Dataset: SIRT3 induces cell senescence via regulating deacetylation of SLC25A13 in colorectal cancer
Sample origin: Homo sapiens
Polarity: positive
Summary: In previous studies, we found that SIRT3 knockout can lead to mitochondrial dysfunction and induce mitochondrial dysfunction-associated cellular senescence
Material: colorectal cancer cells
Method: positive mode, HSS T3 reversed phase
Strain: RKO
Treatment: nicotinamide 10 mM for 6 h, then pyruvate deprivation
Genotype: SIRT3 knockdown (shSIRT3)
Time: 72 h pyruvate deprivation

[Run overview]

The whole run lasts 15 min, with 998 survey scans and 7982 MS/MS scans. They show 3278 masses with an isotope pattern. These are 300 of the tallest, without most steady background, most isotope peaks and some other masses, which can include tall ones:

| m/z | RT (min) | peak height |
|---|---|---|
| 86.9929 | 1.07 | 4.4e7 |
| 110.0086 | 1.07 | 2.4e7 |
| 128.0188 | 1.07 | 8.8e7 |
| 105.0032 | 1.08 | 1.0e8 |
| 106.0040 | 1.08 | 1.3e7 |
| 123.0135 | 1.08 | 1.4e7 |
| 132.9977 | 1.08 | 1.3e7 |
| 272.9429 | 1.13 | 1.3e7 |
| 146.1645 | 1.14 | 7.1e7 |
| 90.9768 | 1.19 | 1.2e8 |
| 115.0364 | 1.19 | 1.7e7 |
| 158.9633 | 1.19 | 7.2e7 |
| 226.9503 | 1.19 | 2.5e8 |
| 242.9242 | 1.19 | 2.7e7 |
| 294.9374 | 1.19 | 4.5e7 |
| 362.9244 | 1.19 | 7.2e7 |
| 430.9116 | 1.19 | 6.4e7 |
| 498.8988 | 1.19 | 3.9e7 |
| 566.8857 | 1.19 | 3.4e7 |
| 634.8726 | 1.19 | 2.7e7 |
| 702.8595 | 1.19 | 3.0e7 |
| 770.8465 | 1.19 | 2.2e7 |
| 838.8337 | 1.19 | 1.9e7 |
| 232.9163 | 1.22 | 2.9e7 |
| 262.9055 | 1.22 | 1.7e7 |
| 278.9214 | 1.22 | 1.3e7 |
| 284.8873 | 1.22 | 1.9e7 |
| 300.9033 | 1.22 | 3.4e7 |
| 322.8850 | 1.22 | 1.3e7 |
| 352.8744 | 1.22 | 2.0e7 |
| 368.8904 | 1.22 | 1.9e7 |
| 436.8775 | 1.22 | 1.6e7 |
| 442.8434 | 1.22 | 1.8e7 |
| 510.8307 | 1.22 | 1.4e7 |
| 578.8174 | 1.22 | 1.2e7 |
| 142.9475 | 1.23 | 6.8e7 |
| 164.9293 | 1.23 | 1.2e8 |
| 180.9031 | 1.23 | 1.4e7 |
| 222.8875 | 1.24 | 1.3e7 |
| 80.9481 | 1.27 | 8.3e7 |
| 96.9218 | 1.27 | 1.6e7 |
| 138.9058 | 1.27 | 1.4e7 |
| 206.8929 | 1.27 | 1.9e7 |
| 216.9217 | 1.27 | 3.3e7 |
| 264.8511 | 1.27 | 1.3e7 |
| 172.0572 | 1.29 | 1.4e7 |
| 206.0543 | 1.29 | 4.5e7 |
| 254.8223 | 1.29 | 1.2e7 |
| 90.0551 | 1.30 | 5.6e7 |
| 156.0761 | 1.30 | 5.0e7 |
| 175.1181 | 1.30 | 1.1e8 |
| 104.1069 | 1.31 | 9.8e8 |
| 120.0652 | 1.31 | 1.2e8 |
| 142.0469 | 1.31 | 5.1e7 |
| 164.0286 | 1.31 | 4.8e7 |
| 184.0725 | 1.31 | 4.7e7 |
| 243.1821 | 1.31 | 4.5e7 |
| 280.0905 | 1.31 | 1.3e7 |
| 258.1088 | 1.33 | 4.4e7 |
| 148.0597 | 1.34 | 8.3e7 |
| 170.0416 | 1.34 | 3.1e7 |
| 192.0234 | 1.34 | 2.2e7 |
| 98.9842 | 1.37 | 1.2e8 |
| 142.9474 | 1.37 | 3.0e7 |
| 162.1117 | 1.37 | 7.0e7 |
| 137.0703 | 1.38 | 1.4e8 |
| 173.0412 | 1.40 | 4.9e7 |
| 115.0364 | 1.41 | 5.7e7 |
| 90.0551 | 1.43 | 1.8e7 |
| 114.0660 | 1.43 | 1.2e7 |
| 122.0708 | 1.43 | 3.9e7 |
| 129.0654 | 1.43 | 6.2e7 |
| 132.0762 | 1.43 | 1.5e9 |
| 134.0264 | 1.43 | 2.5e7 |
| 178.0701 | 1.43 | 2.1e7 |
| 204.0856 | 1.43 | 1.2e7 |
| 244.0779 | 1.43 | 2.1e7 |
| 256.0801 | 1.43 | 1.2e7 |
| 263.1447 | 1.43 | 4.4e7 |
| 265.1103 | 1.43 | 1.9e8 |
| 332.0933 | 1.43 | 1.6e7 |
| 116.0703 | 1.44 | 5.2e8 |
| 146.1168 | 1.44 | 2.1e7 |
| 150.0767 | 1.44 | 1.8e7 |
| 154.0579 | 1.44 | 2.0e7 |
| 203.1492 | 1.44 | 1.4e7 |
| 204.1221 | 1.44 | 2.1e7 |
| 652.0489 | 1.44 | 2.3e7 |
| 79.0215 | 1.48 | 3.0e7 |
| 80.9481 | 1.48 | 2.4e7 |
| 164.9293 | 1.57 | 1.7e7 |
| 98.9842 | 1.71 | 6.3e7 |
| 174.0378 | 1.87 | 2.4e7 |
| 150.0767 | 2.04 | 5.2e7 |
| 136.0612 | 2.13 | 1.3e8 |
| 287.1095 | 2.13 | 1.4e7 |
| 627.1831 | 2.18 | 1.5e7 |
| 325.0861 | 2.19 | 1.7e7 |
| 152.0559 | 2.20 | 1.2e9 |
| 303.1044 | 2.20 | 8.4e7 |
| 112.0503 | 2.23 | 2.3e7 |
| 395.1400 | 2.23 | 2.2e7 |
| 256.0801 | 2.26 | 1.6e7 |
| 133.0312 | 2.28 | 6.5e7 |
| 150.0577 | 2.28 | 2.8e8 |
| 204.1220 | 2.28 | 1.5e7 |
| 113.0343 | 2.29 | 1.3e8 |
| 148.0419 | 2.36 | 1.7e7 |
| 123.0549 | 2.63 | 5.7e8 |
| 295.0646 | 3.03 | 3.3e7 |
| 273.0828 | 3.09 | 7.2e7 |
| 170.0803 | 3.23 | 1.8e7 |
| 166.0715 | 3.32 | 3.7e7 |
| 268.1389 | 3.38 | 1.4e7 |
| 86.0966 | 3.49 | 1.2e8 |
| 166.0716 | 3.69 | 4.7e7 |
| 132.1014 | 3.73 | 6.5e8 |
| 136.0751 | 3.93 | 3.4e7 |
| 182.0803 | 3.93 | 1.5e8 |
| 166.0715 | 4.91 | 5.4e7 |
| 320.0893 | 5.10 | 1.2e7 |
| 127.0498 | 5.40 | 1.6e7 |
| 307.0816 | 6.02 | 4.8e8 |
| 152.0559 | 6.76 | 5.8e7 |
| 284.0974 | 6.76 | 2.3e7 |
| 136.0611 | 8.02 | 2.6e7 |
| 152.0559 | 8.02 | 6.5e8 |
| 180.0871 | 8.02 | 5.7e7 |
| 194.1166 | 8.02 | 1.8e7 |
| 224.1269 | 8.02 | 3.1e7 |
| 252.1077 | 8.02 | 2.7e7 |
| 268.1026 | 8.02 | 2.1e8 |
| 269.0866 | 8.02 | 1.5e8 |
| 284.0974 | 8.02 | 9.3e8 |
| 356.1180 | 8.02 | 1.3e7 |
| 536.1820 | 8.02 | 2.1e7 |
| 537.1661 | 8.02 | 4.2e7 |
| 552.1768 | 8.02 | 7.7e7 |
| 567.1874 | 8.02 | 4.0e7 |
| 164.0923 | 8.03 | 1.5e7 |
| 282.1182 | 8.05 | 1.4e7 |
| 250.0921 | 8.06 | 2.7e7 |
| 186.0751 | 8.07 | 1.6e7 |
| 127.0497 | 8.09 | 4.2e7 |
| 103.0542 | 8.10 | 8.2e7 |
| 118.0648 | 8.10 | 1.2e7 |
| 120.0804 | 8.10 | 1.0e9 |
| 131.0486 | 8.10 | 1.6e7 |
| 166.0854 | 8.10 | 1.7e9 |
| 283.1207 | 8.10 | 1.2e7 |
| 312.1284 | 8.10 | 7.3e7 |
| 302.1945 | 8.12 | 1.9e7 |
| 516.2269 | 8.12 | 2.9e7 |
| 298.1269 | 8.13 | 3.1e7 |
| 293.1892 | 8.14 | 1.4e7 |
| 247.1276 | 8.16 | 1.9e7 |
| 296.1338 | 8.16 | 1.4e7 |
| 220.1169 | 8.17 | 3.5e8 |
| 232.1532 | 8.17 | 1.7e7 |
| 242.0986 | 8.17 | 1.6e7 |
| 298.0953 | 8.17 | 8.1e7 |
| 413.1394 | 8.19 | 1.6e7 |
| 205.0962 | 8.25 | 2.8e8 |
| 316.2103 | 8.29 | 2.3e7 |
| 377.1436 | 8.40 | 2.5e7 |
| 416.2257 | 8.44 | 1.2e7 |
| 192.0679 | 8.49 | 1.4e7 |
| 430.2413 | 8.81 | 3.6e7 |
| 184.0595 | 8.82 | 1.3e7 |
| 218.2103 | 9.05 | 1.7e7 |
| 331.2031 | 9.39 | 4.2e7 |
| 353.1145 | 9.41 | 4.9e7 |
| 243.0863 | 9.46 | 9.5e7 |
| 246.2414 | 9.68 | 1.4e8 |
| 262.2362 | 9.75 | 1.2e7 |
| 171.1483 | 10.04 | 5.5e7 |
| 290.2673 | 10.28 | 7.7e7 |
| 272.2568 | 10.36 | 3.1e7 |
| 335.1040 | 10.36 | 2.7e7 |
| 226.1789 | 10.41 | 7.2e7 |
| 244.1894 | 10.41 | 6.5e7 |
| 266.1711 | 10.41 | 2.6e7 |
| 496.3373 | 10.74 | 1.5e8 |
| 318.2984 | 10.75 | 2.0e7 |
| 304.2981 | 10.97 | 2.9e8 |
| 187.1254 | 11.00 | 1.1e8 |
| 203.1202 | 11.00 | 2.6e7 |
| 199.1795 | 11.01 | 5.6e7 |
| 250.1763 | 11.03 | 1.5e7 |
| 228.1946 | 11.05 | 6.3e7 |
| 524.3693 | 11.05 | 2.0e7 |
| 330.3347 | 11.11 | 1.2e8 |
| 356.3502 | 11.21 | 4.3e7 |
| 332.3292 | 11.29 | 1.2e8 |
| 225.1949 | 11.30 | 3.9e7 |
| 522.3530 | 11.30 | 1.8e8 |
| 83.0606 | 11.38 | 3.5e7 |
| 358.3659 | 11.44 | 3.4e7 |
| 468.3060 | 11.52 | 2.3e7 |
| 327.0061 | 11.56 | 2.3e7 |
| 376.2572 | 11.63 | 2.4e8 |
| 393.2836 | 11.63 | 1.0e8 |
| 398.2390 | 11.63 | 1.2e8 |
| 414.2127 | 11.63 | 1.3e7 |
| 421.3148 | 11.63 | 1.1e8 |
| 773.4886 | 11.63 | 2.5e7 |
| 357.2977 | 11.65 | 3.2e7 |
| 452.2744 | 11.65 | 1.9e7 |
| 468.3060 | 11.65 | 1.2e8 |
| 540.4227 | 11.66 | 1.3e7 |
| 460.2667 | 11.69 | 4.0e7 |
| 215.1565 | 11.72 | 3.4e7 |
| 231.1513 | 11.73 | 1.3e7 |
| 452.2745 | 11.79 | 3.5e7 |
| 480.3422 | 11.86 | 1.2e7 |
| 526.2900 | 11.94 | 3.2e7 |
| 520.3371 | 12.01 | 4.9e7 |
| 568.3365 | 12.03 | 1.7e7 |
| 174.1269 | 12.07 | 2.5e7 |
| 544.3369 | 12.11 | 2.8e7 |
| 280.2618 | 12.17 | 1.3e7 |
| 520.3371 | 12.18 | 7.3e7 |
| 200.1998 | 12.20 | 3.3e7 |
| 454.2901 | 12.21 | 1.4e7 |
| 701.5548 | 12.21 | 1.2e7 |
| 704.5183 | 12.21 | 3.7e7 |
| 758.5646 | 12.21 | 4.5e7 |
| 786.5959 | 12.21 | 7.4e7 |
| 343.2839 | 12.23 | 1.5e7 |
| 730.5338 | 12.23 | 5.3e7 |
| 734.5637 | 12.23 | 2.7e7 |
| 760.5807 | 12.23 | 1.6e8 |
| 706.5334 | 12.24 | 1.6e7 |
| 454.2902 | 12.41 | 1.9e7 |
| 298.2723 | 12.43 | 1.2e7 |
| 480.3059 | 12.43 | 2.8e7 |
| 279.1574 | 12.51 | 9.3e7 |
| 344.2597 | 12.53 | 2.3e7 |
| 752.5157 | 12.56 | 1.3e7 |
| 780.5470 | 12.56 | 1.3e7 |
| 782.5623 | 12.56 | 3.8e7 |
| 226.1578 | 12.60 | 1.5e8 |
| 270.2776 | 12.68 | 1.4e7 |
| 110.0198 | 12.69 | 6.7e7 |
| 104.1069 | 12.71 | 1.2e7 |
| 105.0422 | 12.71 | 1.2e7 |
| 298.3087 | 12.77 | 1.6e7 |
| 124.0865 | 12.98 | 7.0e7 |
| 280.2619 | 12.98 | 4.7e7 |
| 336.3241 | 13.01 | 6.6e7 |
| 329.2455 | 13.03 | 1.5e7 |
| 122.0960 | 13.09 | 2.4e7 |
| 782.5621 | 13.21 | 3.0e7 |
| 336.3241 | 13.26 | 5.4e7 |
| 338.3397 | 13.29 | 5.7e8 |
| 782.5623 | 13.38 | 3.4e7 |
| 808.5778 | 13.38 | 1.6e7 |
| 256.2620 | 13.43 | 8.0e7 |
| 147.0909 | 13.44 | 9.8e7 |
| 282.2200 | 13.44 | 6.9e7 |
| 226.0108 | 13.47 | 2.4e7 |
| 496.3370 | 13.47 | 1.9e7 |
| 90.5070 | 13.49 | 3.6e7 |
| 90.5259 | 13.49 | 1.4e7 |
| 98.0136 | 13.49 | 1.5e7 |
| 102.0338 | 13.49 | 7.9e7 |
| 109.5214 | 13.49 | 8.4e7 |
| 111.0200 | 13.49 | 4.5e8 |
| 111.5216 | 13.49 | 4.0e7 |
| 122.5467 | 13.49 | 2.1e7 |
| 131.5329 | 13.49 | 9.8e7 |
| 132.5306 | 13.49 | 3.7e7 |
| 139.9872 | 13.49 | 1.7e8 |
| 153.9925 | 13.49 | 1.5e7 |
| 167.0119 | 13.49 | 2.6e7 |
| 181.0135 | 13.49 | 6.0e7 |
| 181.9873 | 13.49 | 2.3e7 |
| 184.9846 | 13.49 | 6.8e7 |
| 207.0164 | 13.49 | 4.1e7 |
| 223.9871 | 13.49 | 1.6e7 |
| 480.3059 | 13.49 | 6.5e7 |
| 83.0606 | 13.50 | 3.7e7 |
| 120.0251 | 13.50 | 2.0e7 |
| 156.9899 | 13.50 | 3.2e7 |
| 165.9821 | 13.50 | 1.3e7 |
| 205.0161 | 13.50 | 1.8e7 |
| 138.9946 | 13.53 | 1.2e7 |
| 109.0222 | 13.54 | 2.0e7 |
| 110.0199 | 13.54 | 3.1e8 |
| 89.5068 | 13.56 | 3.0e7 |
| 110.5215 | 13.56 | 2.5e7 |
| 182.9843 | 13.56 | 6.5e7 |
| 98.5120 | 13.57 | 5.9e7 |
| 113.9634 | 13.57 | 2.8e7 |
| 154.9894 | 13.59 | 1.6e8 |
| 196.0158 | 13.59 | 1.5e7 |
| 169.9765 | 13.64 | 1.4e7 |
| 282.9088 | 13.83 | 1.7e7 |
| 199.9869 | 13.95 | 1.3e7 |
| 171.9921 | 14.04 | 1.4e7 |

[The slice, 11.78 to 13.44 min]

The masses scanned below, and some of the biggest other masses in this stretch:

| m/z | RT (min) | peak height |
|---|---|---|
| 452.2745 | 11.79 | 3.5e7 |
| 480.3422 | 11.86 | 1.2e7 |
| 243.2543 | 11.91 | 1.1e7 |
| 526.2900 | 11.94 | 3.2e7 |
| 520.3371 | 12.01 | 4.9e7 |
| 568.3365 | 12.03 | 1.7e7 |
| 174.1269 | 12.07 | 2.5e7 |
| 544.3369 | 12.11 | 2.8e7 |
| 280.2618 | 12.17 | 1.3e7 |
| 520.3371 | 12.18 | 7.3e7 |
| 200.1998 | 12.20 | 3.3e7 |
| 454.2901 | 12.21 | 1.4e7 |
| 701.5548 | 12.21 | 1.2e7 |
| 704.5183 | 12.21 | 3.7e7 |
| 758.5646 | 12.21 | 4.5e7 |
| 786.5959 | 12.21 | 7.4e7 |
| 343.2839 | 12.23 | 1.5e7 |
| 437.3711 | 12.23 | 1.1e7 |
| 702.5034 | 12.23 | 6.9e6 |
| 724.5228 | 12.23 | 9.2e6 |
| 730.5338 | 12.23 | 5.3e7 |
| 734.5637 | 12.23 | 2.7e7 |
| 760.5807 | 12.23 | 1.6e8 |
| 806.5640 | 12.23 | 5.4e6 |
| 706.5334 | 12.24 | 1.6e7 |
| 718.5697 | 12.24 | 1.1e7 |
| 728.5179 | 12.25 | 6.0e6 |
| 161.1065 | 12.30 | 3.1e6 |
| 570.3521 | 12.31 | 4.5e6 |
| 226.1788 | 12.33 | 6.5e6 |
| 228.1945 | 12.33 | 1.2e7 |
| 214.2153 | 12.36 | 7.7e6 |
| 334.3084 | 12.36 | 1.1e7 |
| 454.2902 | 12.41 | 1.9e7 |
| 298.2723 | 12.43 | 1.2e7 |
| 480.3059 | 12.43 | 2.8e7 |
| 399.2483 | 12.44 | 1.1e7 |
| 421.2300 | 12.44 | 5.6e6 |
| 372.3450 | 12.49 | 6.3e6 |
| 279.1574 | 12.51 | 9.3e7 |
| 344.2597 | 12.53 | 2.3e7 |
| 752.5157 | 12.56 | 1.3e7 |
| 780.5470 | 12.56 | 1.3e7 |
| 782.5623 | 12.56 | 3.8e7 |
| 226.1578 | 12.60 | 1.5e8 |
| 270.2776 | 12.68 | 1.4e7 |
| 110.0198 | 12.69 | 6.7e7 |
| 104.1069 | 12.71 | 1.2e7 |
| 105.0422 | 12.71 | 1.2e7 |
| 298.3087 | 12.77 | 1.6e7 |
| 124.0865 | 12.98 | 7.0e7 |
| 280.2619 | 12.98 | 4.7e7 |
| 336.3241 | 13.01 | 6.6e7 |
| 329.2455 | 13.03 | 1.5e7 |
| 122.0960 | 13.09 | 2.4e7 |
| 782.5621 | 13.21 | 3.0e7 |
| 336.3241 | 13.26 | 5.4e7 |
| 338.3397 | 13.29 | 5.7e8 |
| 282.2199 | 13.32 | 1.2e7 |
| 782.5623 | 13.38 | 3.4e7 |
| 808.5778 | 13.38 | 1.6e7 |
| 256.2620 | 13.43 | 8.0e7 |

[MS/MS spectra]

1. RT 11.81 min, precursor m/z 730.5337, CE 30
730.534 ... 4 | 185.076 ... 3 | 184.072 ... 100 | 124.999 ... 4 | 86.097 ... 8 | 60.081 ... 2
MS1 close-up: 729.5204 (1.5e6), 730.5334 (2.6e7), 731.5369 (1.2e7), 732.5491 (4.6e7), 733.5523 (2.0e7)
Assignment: Fragments are those of a phosphatidylcholine. Mass fits PC 32:2, C40H76NO8P, as [M+H]+.
Peak assignments: 730.534 C40H77NO8P+ precursor; 184.072 C5H15NO4P+; 86.097 C5H12N+

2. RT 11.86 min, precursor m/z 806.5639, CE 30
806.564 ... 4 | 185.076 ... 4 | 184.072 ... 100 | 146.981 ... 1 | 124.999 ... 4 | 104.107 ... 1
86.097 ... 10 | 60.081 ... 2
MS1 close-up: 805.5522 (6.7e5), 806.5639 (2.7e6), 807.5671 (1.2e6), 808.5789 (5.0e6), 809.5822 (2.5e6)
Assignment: Lipid PC 38:6 (C46H80NO8P, [M+H]+); chains and positions are not fixed.
Peak assignments: 806.564 C46H81NO8P+ precursor; 184.072 C5H15NO4P+; 124.999 C2H6O4P+; 86.097 C5H12N+

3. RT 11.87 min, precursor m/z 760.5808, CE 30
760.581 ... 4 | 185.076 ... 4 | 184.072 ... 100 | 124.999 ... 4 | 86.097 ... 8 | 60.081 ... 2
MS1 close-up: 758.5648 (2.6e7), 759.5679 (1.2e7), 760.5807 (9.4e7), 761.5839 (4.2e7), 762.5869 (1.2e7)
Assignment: Fragments are those of a phosphatidylcholine. Mass fits PC 34:1, C42H82NO8P, as [M+H]+.
Peak assignments: 760.581 C42H83NO8P+ precursor; 184.072 C5H15NO4P+; 86.097 C5H12N+

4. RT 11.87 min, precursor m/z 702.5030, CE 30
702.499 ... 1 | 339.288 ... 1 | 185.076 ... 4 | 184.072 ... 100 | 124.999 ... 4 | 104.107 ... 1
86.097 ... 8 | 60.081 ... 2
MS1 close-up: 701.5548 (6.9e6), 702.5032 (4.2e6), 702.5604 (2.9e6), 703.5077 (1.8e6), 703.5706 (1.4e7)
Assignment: Level 3: PC 30:2 | C38H72NO8P | [M+H]+.
Peak assignments: 702.499 C38H73NO8P+ precursor; 184.072 C5H15NO4P+; 86.097 C5H12N+

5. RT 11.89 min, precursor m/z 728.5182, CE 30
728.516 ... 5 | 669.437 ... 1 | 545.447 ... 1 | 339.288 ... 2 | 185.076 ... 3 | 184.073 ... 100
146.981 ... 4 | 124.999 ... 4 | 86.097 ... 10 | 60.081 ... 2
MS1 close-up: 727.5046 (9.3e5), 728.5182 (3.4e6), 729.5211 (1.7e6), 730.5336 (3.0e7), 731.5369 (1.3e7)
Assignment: Lipid PC 32:3 (C40H74NO8P, [M+H]+); chains and positions are not fixed.
Peak assignments: 728.516 C40H75NO8P+ precursor; 184.073 C5H15NO4P+; 86.097 C5H12N+

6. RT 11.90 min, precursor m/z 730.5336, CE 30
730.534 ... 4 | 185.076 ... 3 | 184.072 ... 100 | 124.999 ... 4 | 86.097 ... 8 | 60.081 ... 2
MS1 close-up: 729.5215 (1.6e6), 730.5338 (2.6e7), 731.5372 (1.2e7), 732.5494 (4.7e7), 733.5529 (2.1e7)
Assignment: Level 3: PC 32:2 | C40H76NO8P | [M+H]+. Sum composition; the individual chains are not resolved.
Peak assignments: 730.534 C40H77NO8P+ precursor; 184.072 C5H15NO4P+; 86.097 C5H12N+

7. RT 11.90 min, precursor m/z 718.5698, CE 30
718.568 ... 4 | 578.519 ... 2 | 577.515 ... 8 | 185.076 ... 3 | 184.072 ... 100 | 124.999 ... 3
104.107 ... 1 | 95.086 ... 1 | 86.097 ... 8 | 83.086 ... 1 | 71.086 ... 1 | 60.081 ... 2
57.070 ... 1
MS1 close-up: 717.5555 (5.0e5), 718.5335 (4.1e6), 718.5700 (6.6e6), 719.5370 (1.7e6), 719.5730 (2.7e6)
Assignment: ether phosphatidylcholine; PC O-32:1; C40H80NO7P; [M+H]+.
Peak assignments: 718.568 C40H81NO7P+ precursor; 184.072 C5H15NO4P+; 86.097 C5H12N+

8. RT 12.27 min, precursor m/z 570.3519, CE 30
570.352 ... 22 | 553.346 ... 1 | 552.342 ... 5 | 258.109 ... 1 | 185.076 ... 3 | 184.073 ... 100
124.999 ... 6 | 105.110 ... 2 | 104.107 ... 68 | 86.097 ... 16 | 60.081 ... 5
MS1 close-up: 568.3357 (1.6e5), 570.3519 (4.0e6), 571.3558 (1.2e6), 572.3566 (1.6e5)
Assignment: [M+H]+ of LPC 22:5, C30H52NO7P (rule-based lipid annotation). Double-bond position and branching are not determined.
Peak assignments: 570.352 C30H53NO7P+ precursor; 552.342 C30H51NO6P+ loss of H2O; 184.073 C5H15NO4P+; 124.999 C2H6O4P+; 104.107 C5H14NO+; 86.097 C5H12N+; 60.081 C3H10N+

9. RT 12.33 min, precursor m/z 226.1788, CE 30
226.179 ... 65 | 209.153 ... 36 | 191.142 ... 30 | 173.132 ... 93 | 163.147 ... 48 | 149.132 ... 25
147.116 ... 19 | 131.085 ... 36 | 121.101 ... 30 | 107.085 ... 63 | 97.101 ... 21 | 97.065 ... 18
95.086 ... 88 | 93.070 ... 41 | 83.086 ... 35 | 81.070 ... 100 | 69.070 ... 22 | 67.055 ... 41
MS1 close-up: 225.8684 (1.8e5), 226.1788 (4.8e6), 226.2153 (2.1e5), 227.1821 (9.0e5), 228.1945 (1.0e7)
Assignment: Level 3: related to the [M+H-H2O]+ ion of Brassylic acid, O=C(O)CCCCCCCCCCCC(=O)O, with +HN -O (-0.9840 Da). Ion formula C13H24NO2+. Most simply O replaced by NH (such as acid to amide), position undetermined. The formula is firmer than the structure.
Peak assignments: 226.179 C13H24NO2+ precursor; 209.153 C13H21O2+ loss of NH3; 191.142 C13H19O+ loss of H2O + NH3; 173.132 C13H17+ loss of 2 H2O + NH3; 163.147 C12H19+ loss of CH5NO2; 149.132 C11H17+ loss of C2H7NO2; 147.116 C11H15+; 131.085 C10H11+; 121.101 C9H13+; 107.085 C8H11+; 97.101 C7H13+; 97.065 C6H9O+; 95.086 C7H11+; 93.070 C7H9+; 83.086 C6H11+; 81.070 C6H9+

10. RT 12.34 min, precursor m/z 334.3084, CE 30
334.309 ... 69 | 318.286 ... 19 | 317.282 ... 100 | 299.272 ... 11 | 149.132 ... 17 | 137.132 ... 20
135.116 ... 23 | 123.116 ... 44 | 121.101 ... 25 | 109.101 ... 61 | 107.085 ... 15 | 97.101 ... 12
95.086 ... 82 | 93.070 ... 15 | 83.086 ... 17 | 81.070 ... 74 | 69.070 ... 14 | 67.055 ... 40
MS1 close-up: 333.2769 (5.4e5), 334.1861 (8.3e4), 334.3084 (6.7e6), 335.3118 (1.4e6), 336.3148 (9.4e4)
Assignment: Ion formula C22H40NO+; adduct and structure open.
Peak assignments: 334.309 C22H40NO+ precursor; 317.282 C22H37O+ loss of NH3; 299.272 C22H35+ loss of H2O + NH3; 149.132 C11H17+; 137.132 C10H17+; 135.116 C10H15+; 123.116 C9H15+; 121.101 C9H13+; 109.101 C8H13+; 107.085 C8H11+; 97.101 C7H13+; 95.086 C7H11+; 93.070 C7H9+; 83.086 C6H11+; 81.070 C6H9+; 69.070 C5H9+; 67.055 C5H7+

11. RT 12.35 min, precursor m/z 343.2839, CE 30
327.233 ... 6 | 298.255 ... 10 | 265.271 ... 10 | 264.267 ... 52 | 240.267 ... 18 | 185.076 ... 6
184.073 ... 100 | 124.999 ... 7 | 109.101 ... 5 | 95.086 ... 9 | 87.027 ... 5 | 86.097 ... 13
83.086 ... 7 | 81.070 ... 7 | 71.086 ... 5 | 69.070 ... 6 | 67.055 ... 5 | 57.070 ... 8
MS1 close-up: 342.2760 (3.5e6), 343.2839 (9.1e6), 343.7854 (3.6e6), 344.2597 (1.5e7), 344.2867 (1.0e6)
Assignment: Reads as multiply charged ion. Another ion of the same compound would help confirm this.

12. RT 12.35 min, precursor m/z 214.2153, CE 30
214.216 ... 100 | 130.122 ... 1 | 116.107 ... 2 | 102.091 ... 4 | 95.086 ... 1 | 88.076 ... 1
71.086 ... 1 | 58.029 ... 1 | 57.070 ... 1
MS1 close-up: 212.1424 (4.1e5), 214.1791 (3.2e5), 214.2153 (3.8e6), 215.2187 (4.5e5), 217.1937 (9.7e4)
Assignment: Ion formula C13H28NO+; adduct and structure open.
Peak assignments: 214.216 C13H28NO+ precursor; 130.122 C7H16NO+ loss of C6H12; 116.107 C6H14NO+ loss of C7H14; 102.091 C5H12NO+; 95.086 C7H11+; 88.076 C4H10NO+; 71.086 C5H11+; 58.029 C2H4NO+; 57.070 C4H9+

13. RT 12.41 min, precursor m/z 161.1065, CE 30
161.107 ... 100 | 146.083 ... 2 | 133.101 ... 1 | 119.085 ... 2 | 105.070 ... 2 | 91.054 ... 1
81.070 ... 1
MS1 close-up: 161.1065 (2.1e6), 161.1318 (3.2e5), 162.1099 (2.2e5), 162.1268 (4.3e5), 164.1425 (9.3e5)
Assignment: Ion formula C10H13N2+; adduct and structure open.
Peak assignments: 161.107 C10H13N2+ precursor; 146.083 C9H10N2+•; 119.085 C9H11+ loss of CH2N2; 105.070 C8H9+ loss of C2H4N2; 91.054 C7H7+ loss of C3H6N2; 81.070 C6H9+ loss of C4H4N2

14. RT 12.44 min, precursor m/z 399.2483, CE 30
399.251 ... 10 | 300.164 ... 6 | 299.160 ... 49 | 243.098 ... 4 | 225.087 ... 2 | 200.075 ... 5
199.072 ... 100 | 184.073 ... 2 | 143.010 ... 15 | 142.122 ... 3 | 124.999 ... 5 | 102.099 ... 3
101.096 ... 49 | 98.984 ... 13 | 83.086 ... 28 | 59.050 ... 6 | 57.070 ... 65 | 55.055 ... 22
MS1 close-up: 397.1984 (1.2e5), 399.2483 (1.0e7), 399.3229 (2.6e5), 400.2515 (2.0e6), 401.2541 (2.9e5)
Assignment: Best structure, with high confidence: Tri(butoxyethyl)phosphate, CCCCOCCOP(=O)(OCCOCCCC)OCCOCCCC (C18H39O7P, [M+H]+). Class: Organic phosphoric acids and derivatives.
Possible structures for C18H39O7P [M+H]+ (probability): 97% Tri(butoxyethyl)phosphate, CCCCOCCOP(=O)(OCCOCCCC)OCCOCCCC; 3% other
Peak assignments: 399.251 C18H40O7P+ precursor; 299.160 C12H28O6P+; 199.072 C6H16O5P+; 143.010 C2H8O5P+; 124.999 C2H6O4P+; 101.096 C6H13O+; 98.984 H4O4P+; 83.086 C6H11+; 59.050 C3H7O+; 57.070 C4H9+; 55.055 C4H7+

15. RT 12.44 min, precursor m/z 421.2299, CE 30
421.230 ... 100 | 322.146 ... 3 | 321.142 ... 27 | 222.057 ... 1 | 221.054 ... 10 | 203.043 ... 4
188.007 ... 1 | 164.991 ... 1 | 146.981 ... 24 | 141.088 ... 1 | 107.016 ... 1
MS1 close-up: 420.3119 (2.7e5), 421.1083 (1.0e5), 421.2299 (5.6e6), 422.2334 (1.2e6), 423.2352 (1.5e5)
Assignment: Elutes with scan 14, and together they fit one molecule, C18H39O7P, as [M+H]+ there and [M+Na]+ here. The ion is then C18H39NaO7P+.
Possible structures for C18H39O7P [M+Na]+ (probability): 17% Tri(butoxyethyl)phosphate, CCCCOCCOP(=O)(OCCOCCCC)OCCOCCCC; 83% other
Peak assignments: 421.230 C18H39NaO7P+ precursor; 321.142 C12H27NaO6P+; 221.054 C6H15NaO5P+; 203.043 C6H13NaO4P+; 146.981 C2H5NaO4P+; 141.088 C6H14NaO2+

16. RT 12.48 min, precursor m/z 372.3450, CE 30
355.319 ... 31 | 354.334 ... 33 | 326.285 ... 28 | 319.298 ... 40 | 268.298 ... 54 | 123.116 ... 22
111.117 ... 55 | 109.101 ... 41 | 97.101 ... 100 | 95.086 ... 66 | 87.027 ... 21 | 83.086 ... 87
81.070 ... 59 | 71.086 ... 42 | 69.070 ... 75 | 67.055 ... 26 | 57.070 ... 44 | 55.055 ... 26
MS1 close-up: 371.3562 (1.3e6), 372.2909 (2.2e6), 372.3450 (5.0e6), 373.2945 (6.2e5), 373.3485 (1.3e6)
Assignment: Ion formula C22H46NO3+; adduct and structure open.
Peak assignments: 355.319 C22H43O3+ loss of NH3; 268.298 C18H38N+; 123.116 C9H15+; 111.117 C8H15+; 109.101 C8H13+; 97.101 C7H13+; 95.086 C7H11+; 83.086 C6H11+; 81.070 C6H9+; 71.086 C5H11+; 69.070 C5H9+; 67.055 C5H7+; 57.070 C4H9+; 55.055 C4H7+

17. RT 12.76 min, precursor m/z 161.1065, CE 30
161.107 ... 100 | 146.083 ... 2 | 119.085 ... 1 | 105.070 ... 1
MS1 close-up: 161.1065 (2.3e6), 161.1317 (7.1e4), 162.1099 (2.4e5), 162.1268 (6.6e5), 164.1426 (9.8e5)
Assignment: Ion formula C10H13N2+; adduct and structure open.
Peak assignments: 161.107 C10H13N2+ precursor; 146.083 C9H10N2+•; 119.085 C9H11+ loss of CH2N2; 105.070 C8H9+ loss of C2H4N2

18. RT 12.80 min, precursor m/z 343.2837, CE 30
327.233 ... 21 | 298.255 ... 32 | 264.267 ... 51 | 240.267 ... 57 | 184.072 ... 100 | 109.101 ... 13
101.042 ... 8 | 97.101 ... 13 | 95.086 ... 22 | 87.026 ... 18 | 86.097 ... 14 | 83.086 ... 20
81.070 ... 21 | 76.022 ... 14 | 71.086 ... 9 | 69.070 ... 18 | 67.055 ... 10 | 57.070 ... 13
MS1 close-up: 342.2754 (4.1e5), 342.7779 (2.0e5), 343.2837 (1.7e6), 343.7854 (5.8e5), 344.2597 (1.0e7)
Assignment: Low-mass fragments fit 109.101 C8H13+, 97.101 C7H13+, 95.086 C7H11+, 86.097 C5H12N+, 83.086 C6H11+, 81.070 C6H9+, 71.086 C5H11+, 69.070 C5H9+, 67.055 C5H7+.

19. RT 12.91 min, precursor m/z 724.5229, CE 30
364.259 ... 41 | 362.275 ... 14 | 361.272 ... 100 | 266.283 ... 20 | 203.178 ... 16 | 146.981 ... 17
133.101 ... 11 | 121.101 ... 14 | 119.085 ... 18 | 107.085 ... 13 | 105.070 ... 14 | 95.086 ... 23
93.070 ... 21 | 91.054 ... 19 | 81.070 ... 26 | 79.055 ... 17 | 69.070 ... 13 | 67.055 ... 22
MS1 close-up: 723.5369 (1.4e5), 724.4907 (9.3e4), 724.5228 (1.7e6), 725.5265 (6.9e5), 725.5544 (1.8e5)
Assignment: Ion formula C41H75NO7P+; adduct and structure open.
Peak assignments: 364.259 C22H36O4+•; 361.272 C23H37O3+; 203.178 C15H23+; 133.101 C10H13+; 121.101 C9H13+; 119.085 C9H11+; 107.085 C8H11+; 105.070 C8H9+; 95.086 C7H11+; 93.070 C7H9+; 91.054 C7H7+; 81.070 C6H9+; 79.055 C6H7+; 69.070 C5H9+; 67.055 C5H7+

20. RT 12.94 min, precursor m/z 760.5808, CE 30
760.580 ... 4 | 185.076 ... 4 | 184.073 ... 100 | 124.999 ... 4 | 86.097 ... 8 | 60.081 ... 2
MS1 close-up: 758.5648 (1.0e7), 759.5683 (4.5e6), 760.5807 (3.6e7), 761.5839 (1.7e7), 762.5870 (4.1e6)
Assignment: [M+H]+ of PC 34:1, C42H82NO8P (rule-based lipid annotation).
Peak assignments: 760.580 C42H83NO8P+ precursor; 184.073 C5H15NO4P+; 86.097 C5H12N+

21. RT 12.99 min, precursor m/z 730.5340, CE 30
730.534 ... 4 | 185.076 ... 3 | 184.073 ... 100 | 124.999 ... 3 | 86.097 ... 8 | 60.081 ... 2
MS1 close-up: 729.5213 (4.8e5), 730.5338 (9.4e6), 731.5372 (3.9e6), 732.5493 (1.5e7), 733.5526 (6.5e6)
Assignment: Level 3: PC 32:2 | C40H76NO8P | [M+H]+.
Peak assignments: 730.534 C40H77NO8P+ precursor; 184.073 C5H15NO4P+; 86.097 C5H12N+

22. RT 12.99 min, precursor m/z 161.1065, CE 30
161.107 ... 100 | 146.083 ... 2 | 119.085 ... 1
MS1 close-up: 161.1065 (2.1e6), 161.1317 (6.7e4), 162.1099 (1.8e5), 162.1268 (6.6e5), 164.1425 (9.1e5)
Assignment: Ion formula C10H13N2+; adduct and structure open.
Peak assignments: 161.107 C10H13N2+ precursor; 146.083 C9H10N2+•; 119.085 C9H11+ loss of CH2N2

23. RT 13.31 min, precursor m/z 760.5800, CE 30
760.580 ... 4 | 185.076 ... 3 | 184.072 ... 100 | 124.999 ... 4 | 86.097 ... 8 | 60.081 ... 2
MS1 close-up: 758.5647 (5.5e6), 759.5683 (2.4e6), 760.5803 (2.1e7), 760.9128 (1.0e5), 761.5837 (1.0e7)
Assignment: [M+H]+ of PC 34:1, C42H82NO8P (rule-based lipid annotation).
Peak assignments: 760.580 C42H83NO8P+ precursor; 184.072 C5H15NO4P+; 86.097 C5H12N+

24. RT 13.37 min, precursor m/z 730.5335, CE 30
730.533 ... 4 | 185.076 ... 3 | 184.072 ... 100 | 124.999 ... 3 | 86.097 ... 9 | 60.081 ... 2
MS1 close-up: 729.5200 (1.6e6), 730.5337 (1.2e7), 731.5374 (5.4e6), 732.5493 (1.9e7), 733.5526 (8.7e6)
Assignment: PC 32:2, C40H76NO8P, [M+H]+; phosphatidylcholine by its class-specific fragments.
Peak assignments: 730.533 C40H77NO8P+ precursor; 184.072 C5H15NO4P+; 86.097 C5H12N+

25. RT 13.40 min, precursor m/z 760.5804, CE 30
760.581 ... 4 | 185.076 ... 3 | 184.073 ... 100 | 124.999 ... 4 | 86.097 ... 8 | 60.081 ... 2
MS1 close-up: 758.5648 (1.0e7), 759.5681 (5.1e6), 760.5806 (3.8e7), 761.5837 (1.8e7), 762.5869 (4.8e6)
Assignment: Fragments are those of a phosphatidylcholine. Mass fits PC 34:1, C42H82NO8P, as [M+H]+.
Peak assignments: 760.581 C42H83NO8P+ precursor; 184.073 C5H15NO4P+; 86.097 C5H12N+

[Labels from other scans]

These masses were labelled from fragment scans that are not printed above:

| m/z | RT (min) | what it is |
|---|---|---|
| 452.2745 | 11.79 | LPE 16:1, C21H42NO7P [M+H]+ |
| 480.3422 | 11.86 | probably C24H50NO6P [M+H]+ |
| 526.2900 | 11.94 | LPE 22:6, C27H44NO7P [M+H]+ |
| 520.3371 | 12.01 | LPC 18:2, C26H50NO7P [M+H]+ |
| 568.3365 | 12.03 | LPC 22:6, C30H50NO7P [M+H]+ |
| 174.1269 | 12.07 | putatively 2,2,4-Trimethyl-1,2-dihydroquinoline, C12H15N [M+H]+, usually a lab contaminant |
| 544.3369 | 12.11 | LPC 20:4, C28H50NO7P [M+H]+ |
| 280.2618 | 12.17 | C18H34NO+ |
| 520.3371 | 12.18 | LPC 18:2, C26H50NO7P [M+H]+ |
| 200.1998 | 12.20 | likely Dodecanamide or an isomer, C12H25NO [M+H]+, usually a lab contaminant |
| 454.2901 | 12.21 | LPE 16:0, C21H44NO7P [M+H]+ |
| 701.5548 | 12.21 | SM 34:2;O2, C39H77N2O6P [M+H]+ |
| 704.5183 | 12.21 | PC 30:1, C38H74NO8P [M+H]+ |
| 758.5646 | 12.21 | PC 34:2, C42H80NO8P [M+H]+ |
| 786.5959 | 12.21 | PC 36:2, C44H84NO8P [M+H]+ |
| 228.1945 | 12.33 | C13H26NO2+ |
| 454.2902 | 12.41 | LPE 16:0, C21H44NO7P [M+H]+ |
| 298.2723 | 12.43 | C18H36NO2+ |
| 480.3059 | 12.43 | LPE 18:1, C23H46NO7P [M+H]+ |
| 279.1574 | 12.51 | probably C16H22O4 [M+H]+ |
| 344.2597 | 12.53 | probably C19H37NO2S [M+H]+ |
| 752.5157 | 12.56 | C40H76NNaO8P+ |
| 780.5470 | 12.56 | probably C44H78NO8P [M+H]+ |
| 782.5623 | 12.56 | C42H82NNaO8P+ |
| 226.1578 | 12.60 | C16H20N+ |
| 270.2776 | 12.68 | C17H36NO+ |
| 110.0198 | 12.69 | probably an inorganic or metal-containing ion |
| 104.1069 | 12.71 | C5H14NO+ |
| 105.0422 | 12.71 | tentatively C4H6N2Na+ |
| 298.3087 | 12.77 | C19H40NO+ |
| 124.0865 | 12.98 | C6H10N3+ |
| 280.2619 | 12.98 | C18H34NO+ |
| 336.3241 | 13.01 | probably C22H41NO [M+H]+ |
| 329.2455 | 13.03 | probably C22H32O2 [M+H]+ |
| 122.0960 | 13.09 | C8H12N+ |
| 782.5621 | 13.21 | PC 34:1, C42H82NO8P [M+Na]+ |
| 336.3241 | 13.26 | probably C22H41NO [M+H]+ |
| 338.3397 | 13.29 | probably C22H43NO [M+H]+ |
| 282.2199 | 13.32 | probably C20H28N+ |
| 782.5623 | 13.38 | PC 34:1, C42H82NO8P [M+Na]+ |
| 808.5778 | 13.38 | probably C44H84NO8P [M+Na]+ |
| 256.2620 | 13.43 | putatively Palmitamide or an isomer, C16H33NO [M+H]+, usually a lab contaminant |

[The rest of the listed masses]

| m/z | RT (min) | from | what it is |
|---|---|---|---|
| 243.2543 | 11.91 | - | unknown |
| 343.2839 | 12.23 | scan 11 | probably a multiply charged ion |
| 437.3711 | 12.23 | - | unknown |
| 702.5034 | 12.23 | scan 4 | PC 30:2, C38H72NO8P [M+H]+ |
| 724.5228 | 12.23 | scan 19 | C41H75NO7P+ |
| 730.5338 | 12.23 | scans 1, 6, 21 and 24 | PC 32:2, C40H76NO8P [M+H]+ |
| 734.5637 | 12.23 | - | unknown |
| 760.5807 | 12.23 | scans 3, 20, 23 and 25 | PC 34:1, C42H82NO8P [M+H]+ |
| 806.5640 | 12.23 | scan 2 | PC 38:6, C46H80NO8P [M+H]+ |
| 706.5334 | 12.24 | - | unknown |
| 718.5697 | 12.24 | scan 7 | PC O-32:1, C40H80NO7P [M+H]+ |
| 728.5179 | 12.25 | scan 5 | PC 32:3, C40H74NO8P [M+H]+ |
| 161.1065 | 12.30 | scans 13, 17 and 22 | C10H13N2+ |
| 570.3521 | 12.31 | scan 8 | LPC 22:5, C30H52NO7P [M+H]+ |
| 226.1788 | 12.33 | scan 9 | C13H24NO2+ |
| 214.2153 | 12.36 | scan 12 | C13H28NO+ |
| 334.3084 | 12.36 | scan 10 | C22H40NO+ |
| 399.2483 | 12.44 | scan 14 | Tri(butoxyethyl)phosphate, C18H39O7P [M+H]+, usually a lab contaminant |
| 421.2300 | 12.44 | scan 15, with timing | probably [M+Na]+ of the molecule that gives 399.2483 (Tri(butoxyethyl)phosphate), usually a lab contaminant |
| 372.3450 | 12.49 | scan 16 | C22H46NO3+ |

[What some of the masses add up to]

- At 12.44 min, 2 masses probably come from one molecule, Tri(butoxyethyl)phosphate (C18H39O7P), usually a lab contaminant: 399.2483 [M+H]+ and 421.2300 [M+Na]+.